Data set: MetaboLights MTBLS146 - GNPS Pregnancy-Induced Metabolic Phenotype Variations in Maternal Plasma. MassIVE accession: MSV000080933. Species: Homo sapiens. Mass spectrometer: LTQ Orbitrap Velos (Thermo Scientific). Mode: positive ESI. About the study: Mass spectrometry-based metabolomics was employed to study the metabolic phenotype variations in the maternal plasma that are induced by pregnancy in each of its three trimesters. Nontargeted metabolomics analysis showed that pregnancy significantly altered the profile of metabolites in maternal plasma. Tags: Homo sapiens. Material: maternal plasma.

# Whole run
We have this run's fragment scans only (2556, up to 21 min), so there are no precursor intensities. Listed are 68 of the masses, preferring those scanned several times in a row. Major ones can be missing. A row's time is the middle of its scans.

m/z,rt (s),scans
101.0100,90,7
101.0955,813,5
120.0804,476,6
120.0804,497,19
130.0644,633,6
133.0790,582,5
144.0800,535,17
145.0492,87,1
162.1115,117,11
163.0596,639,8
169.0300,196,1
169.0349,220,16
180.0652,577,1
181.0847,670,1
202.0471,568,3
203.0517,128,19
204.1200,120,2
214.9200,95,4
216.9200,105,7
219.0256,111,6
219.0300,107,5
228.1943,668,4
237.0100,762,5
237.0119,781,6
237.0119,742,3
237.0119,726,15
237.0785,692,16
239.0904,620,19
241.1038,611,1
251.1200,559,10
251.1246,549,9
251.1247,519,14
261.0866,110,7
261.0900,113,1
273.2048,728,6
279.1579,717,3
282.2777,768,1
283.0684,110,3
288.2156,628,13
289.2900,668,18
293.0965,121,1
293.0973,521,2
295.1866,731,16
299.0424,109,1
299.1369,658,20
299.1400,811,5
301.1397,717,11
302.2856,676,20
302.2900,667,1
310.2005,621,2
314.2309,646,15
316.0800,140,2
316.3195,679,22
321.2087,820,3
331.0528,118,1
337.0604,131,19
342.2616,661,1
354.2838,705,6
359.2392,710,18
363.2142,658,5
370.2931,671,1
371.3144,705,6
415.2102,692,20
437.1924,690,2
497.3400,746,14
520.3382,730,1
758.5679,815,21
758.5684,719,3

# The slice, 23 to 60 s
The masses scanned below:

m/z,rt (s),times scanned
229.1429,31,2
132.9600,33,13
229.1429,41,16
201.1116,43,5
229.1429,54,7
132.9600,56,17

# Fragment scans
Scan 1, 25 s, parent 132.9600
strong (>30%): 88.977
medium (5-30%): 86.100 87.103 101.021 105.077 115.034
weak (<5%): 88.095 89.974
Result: Reads as inorganic or metal-containing ion. A better scan would help confirm this. Confidence 0.78.

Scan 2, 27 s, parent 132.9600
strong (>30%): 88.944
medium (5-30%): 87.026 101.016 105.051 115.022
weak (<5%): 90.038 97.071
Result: Reads as inorganic or metal-containing ion. A better scan would help confirm this. Confidence 0.78.

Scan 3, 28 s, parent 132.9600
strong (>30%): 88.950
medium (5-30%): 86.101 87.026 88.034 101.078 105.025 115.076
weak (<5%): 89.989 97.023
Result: Reads as inorganic or metal-containing ion. A better scan would help confirm this. Confidence 0.78.

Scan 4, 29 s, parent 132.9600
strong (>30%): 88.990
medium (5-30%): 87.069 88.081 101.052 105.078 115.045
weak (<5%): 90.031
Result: Reads as inorganic or metal-containing ion. A better scan would help confirm this. Confidence 0.78.

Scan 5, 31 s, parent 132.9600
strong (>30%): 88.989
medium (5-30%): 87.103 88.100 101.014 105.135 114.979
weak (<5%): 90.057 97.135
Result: Reads as inorganic or metal-containing ion. A better scan would help confirm this. Confidence 0.78.

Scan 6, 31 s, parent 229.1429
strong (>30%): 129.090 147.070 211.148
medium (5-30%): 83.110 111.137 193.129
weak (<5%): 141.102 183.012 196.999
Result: Ion formula probably C12H21O4+. A better scan would help confirm this. Some main peaks are unassigned, so the spectrum may be mixed.

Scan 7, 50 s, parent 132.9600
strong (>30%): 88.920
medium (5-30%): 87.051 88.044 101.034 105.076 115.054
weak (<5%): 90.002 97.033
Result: Reads as inorganic or metal-containing ion. A better scan would help confirm this. Confidence 0.78.

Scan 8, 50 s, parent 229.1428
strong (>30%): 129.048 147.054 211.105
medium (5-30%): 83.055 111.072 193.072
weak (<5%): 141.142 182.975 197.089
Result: The ion is C12H21O4+. A better scan would help confirm this. Some main peaks are unassigned, so the spectrum may be mixed.

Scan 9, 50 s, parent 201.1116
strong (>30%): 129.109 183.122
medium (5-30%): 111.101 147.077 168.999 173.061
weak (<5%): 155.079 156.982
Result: Ion formula probably C10H17O4+. A better scan would help confirm this. Some main peaks are unassigned, so the spectrum may be mixed.

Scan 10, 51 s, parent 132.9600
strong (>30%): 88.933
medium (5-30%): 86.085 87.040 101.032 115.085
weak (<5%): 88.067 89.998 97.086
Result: Reads as inorganic or metal-containing ion. A better scan would help confirm this. Confidence 0.78.

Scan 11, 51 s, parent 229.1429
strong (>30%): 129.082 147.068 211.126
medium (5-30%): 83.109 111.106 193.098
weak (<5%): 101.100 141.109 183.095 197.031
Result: Ion formula probably C12H21O4+. A better scan would help confirm this. Some main peaks are unassigned, so the spectrum may be mixed.

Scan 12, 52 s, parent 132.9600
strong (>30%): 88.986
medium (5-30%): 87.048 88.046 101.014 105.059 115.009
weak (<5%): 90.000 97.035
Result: Reads as inorganic or metal-containing ion. A better scan would help confirm this. Confidence 0.78.

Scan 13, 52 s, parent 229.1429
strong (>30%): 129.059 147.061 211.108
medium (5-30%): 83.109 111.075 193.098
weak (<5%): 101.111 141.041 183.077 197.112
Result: The ion is C12H21O4+. A better scan would help confirm this. Some main peaks are unassigned, so the spectrum may be mixed.

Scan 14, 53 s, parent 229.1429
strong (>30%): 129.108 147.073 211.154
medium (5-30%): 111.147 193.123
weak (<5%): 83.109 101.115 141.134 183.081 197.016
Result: Ion formula probably C12H21O4+. A better scan would help confirm this. Some main peaks are unassigned, so the spectrum may be mixed.

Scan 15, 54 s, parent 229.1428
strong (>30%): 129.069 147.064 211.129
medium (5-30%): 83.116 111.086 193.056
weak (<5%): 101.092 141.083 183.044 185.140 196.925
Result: Ion formula probably C12H21O4+. A better scan would help confirm this.

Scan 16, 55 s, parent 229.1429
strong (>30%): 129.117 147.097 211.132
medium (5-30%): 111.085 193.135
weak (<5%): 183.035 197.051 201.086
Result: Ion formula probably C12H21O4+. A better scan would help confirm this. Confidence 0.85.
Peaks:
  m/z 211.132 C12H19O3+ (loss of H2O)

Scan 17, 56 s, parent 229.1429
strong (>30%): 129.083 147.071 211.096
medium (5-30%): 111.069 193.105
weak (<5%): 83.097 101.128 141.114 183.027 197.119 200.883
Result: Ion formula probably C12H21O4+. A better scan would help confirm this. Some main peaks are unassigned, so the spectrum may be mixed.

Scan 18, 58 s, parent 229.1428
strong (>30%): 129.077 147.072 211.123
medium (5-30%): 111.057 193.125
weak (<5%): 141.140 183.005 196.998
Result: Ion formula probably C12H21O4+. A better scan would help confirm this. Some main peaks are unassigned, so the spectrum may be mixed.

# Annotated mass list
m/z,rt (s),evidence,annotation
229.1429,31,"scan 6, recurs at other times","tentatively C12H21O4+ (the spectrum may be mixed) (perhaps background, or a peak's tail)"
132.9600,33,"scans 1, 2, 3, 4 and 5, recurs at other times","probably an inorganic or metal-containing ion (perhaps background, or a peak's tail)"
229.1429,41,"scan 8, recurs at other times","probably C12H21O4+ (the spectrum may be mixed) (perhaps background, or a peak's tail)"
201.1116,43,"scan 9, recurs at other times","tentatively C10H17O4+ (the spectrum may be mixed) (perhaps background, or a peak's tail)"
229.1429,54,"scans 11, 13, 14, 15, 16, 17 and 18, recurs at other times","tentatively C12H21O4+ (the spectrum may be mixed) (perhaps background, or a peak's tail)"
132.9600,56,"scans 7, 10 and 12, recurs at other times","probably an inorganic or metal-containing ion (perhaps background, or a peak's tail)"